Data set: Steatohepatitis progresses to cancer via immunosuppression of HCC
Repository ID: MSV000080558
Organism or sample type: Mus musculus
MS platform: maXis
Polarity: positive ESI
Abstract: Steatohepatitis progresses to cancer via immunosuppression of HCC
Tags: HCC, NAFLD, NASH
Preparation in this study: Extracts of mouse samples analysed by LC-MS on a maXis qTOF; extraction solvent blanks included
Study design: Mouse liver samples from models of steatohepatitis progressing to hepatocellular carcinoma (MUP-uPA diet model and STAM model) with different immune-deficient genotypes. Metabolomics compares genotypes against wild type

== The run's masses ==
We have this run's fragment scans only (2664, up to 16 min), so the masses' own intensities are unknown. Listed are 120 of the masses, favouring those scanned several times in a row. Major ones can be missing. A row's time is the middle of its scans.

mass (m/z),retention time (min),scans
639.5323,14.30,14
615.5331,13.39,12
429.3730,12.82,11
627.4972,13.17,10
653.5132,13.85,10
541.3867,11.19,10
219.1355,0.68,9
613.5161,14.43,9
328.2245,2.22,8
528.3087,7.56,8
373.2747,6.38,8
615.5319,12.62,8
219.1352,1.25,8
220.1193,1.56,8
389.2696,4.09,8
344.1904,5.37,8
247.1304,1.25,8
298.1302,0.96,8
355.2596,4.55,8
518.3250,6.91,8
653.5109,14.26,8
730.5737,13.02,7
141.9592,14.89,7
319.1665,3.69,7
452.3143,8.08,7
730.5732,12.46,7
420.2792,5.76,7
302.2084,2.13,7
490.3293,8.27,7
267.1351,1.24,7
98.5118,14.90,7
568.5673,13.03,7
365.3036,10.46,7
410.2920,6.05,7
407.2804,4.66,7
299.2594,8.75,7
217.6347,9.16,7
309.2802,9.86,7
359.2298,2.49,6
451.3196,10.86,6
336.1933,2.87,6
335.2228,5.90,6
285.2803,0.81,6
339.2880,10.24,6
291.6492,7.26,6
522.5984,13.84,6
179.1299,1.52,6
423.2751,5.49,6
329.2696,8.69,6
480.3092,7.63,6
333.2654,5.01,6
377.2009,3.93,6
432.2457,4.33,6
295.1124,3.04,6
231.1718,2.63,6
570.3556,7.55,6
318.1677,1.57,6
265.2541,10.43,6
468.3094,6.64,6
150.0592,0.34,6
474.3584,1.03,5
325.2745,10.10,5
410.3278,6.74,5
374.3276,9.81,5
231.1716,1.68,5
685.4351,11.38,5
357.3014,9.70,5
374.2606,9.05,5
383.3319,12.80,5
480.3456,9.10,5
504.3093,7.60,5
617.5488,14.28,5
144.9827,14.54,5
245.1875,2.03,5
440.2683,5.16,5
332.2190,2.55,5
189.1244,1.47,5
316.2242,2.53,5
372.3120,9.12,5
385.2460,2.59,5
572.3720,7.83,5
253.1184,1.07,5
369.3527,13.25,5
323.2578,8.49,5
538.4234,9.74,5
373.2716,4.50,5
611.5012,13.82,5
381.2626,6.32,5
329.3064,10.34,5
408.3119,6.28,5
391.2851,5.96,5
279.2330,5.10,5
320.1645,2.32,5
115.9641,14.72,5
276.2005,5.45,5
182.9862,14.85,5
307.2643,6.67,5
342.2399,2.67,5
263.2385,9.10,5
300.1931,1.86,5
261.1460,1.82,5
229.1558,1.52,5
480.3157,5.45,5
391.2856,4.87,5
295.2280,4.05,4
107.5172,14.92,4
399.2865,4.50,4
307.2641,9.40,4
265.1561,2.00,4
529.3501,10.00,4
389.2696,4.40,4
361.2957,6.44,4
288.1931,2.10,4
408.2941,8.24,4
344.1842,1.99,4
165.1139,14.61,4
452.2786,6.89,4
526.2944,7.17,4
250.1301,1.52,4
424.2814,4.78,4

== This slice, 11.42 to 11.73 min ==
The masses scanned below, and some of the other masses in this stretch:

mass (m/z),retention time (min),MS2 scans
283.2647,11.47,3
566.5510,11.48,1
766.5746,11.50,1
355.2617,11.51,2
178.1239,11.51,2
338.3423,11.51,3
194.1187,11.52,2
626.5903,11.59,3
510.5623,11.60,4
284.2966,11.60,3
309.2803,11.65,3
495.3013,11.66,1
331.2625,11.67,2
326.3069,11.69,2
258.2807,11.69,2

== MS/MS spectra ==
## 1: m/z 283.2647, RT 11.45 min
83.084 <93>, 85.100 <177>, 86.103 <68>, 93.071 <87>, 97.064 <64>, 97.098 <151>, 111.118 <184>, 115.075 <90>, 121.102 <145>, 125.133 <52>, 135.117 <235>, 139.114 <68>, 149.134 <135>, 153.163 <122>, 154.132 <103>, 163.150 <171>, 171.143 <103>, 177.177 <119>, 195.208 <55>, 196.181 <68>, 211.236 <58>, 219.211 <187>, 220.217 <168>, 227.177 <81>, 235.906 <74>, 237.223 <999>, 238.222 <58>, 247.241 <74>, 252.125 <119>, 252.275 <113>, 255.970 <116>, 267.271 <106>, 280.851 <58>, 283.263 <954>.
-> Likely the lipid FA 16:1 ethyl ester (C18H34O2, [M+H]+).
Peaks:
283.263 C18H35O2+ precursor
247.241 C18H31+ loss of 2 H2O
237.223 C16H29O+ loss of C2H6O
219.211 C16H27+
153.163 C11H21+ loss of C7H14O2
149.134 C11H17+
135.117 C10H15+
125.133 C9H17+ loss of C9H18O2
121.102 C9H13+
115.075 C6H11O2+ loss of C12H24
111.118 C8H15+ loss of C10H20O2
97.064 C6H9O+ loss of C12H26O
93.071 C7H9+

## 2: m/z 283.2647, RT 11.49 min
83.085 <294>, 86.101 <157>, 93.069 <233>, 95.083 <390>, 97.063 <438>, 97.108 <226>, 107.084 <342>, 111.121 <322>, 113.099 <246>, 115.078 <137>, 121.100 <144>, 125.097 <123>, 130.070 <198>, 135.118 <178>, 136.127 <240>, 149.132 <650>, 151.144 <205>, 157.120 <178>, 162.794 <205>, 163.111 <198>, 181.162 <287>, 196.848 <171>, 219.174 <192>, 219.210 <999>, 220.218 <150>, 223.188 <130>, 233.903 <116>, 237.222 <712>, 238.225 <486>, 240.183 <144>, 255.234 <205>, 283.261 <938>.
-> Precursor loses C2H4 to 255.234, C2H6O to 237.222. Low-mass fragments fit 83.085 C6H11+. Ranked ion formulas (unconfirmed): C18H35O2+ 0.31. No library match.

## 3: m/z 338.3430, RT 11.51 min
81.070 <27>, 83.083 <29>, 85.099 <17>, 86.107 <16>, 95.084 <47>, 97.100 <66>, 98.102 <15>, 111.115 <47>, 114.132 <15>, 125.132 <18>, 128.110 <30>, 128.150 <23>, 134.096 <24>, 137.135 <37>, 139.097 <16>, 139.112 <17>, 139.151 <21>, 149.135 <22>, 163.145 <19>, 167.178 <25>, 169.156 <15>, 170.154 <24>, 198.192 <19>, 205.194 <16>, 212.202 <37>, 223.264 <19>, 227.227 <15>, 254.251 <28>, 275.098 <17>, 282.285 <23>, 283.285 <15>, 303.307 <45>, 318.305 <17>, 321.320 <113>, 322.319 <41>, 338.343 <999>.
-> The ion is C22H44NO+.

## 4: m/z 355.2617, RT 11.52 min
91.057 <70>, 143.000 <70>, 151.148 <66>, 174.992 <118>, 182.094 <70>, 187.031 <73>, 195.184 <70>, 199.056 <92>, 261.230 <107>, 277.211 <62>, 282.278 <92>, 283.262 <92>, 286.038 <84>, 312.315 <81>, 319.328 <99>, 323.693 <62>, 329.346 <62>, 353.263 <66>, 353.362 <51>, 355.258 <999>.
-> Ion formula probably C22H36NaO2+. A better scan would help confirm this.

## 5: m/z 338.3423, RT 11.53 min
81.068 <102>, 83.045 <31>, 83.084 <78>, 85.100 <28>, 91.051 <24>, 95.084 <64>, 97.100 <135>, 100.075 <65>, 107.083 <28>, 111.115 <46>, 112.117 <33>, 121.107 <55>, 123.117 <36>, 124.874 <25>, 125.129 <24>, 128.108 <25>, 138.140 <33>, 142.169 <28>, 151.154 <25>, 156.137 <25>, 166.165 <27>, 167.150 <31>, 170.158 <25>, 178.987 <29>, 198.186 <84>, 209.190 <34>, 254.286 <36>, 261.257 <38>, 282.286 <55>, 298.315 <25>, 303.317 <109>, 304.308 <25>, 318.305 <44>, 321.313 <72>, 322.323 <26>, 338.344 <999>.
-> The ion is C22H44NO+.

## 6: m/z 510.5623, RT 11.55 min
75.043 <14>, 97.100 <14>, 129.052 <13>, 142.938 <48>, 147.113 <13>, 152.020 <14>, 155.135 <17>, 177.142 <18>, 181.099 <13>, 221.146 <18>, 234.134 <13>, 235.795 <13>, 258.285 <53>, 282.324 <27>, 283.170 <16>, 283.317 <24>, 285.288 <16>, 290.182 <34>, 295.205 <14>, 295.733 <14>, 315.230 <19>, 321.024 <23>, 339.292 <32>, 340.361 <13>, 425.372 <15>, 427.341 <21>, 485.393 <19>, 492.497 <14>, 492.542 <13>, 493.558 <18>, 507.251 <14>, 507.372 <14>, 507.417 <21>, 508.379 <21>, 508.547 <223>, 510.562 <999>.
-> Ion formula probably C34H72NO+. A better scan would help confirm this.

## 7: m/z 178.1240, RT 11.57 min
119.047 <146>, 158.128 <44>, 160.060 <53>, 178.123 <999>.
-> The ion is C11H16NO+. A better scan would help confirm this.

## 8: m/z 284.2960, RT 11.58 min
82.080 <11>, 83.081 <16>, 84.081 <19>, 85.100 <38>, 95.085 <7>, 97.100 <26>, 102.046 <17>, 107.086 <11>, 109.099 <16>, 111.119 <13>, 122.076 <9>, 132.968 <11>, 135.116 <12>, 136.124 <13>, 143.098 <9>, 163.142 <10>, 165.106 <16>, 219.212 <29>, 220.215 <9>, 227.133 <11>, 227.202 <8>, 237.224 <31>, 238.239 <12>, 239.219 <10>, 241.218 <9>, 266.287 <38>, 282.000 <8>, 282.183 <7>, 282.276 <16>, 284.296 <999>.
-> The ion is C18H38NO+.

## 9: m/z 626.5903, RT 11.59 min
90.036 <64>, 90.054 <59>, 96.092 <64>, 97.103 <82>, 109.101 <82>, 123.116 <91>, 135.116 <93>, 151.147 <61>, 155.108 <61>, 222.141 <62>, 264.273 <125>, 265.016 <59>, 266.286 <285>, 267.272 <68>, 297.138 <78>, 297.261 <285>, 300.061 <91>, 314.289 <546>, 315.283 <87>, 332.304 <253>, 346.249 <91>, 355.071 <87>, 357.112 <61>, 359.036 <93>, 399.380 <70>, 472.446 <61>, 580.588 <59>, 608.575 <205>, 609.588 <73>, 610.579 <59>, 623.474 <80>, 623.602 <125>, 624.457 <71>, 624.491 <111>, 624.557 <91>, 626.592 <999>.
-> Precursor loses CH2O2 to 580.588. Low-mass fragments fit 155.108 C9H15O2+, 97.103 C7H13+, 90.054 C3H8NO2+. Formula: undetermined. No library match.

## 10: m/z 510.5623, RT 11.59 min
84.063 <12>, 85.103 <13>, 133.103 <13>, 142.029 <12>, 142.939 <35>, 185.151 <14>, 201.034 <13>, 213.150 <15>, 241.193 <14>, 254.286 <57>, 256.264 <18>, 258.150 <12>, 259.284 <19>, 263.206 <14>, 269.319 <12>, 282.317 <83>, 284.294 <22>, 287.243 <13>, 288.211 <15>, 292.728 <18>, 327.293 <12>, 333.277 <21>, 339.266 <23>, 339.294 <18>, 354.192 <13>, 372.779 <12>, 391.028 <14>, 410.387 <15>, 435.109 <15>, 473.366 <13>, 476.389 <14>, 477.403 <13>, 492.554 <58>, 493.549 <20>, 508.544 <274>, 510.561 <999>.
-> Ion formula probably C34H72NO+.

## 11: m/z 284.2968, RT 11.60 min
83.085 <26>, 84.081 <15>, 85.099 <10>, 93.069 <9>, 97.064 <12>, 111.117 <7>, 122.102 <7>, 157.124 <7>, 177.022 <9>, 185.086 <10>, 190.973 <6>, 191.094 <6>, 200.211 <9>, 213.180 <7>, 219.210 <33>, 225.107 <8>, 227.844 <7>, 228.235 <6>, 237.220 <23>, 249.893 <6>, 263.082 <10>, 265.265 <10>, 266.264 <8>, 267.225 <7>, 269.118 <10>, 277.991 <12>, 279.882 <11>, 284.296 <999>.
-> The ion is C18H38NO+. A better scan would help confirm this.

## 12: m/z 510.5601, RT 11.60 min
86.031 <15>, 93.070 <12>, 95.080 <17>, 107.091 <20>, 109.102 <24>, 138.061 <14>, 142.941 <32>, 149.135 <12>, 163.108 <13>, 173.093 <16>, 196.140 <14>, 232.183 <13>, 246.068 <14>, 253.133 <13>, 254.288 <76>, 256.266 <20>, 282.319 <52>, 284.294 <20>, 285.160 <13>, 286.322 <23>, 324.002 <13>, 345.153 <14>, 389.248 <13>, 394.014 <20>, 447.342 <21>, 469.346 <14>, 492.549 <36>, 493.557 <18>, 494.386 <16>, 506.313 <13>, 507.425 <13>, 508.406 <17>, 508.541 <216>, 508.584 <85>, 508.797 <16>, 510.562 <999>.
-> Ion formula probably C34H72NO+. A better scan would help confirm this.

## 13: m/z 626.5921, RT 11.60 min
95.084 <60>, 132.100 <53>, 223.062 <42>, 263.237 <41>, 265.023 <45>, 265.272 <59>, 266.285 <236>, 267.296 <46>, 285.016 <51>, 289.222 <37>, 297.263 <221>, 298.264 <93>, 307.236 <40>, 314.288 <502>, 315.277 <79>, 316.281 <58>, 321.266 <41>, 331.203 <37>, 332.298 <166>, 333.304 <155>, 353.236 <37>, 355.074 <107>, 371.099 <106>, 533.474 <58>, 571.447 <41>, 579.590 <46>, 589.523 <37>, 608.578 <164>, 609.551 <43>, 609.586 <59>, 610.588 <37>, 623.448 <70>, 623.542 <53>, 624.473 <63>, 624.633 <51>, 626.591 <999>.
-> Precursor loses H2O to 608.578. Ranked ion formulas (unconfirmed): C39H80NO2S+ 0.08. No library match.

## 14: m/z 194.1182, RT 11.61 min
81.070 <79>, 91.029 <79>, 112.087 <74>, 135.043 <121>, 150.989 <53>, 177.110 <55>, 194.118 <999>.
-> Ion formula probably C11H16NO2+.

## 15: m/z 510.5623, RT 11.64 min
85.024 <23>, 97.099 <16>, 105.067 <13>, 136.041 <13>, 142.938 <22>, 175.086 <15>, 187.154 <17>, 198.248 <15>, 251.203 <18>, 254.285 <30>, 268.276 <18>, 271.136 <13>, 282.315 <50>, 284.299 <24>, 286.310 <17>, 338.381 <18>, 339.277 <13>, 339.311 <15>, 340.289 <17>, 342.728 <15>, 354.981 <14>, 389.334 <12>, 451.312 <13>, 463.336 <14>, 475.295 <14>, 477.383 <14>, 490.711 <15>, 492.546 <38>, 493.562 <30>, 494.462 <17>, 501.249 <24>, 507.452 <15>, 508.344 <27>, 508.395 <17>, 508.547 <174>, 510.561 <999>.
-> Ion formula probably C34H72NO+.

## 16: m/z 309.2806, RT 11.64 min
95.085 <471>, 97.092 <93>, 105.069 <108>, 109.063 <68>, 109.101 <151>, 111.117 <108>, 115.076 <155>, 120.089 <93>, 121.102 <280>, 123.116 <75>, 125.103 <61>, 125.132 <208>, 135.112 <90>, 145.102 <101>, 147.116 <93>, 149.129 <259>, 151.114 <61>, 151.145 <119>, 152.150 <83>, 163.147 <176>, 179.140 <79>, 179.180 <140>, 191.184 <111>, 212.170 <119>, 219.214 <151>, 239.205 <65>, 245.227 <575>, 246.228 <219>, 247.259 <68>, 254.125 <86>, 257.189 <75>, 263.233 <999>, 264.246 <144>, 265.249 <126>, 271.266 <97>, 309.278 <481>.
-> The ion is C20H37O2+.
Peaks:
271.266 C17H35O2+ loss of C3H2
245.227 C18H29+
179.180 C13H23+ loss of C7H14O2
163.147 C12H19+ loss of C8H18O2
147.116 C11H15+
145.102 C11H13+
125.132 C9H17+ loss of C11H20O2
123.116 C9H15+ loss of C11H22O2
121.102 C9H13+ loss of C11H24O2
115.076 C6H11O2+ loss of C14H26
111.117 C8H15+ loss of C12H22O2
109.101 C8H13+
105.069 C8H9+
95.085 C7H11+

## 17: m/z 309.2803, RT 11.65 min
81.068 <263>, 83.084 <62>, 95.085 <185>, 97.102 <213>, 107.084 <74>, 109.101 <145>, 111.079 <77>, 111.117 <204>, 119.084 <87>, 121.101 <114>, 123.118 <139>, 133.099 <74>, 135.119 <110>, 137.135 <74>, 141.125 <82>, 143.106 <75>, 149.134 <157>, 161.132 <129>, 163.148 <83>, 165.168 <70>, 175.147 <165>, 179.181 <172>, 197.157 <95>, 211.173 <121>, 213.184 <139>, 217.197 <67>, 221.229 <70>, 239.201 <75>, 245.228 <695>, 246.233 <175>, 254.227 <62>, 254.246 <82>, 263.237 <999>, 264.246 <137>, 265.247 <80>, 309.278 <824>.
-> Ion C20H37O2+, likely [M+H]+ of C20H36O2; structure open.
Peaks:
309.278 C20H37O2+ precursor
263.237 C18H31O+ loss of C2H6O
245.228 C18H29+
239.201 C15H27O2+ loss of C5H10
213.184 C13H25O2+ loss of C7H12
179.181 C13H23+ loss of C7H14O2
163.148 C12H19+ loss of C8H18O2
161.132 C12H17+
149.134 C11H17+ loss of C9H20O2
143.106 C8H15O2+ loss of C12H22
135.119 C10H15+ loss of C10H22O2
123.118 C9H15+ loss of C11H22O2
121.101 C9H13+ loss of C11H24O2
111.117 C8H15+ loss of C12H22O2
111.079 C7H11O+ loss of C13H26O
109.101 C8H13+
97.102 C7H13+
95.085 C7H11+

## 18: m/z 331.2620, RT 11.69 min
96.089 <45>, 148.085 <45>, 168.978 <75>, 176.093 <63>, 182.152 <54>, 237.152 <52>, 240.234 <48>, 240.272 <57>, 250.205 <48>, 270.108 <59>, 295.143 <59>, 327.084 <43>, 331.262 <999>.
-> Elutes with scan 17, and together they fit one molecule, C20H36O2, as [M+H]+ there and [M+Na]+ here. From this scan alone: Ion formula probably C22H35O2+. A better scan would help confirm this.

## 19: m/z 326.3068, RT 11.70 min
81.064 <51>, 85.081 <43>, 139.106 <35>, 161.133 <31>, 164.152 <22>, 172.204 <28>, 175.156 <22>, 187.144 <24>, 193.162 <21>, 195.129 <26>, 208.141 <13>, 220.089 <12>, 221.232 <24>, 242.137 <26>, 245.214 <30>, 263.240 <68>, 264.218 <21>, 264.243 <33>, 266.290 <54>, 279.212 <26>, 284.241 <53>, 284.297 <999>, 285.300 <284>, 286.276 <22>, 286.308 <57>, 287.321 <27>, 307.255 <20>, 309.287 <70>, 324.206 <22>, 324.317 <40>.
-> The ion is C20H40NO2+. A better scan would help confirm this.
Peaks:
284.297 C18H38NO+ loss of C2H2O
263.240 C18H31O+

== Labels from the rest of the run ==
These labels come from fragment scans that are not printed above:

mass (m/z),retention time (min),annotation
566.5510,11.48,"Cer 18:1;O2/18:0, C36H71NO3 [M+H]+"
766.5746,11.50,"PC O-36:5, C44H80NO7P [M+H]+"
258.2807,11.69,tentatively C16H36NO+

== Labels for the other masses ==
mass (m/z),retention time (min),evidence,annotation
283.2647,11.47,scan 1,"likely FA 16:1 ethyl ester, C18H34O2 [M+H]+"
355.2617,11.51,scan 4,tentatively C22H36NaO2+
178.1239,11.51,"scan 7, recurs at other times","probably C11H16NO+ (perhaps background, or a peak's tail)"
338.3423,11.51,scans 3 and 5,probably C22H44NO+
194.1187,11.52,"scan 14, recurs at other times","tentatively C11H16NO2+ (perhaps background, or a peak's tail)"
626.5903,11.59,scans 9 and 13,unknown
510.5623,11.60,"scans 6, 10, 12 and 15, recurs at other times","tentatively C34H72NO+ (perhaps background, or a peak's tail)"
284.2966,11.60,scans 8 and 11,probably C18H38NO+
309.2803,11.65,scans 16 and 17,probably C20H36O2 [M+H]+
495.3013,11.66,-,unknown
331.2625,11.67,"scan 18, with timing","tentatively C22H35O2+, though it may just be [M+Na]+ of the molecule that gives 309.2803 (C20H36O2)"
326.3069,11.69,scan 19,probably C20H40NO2+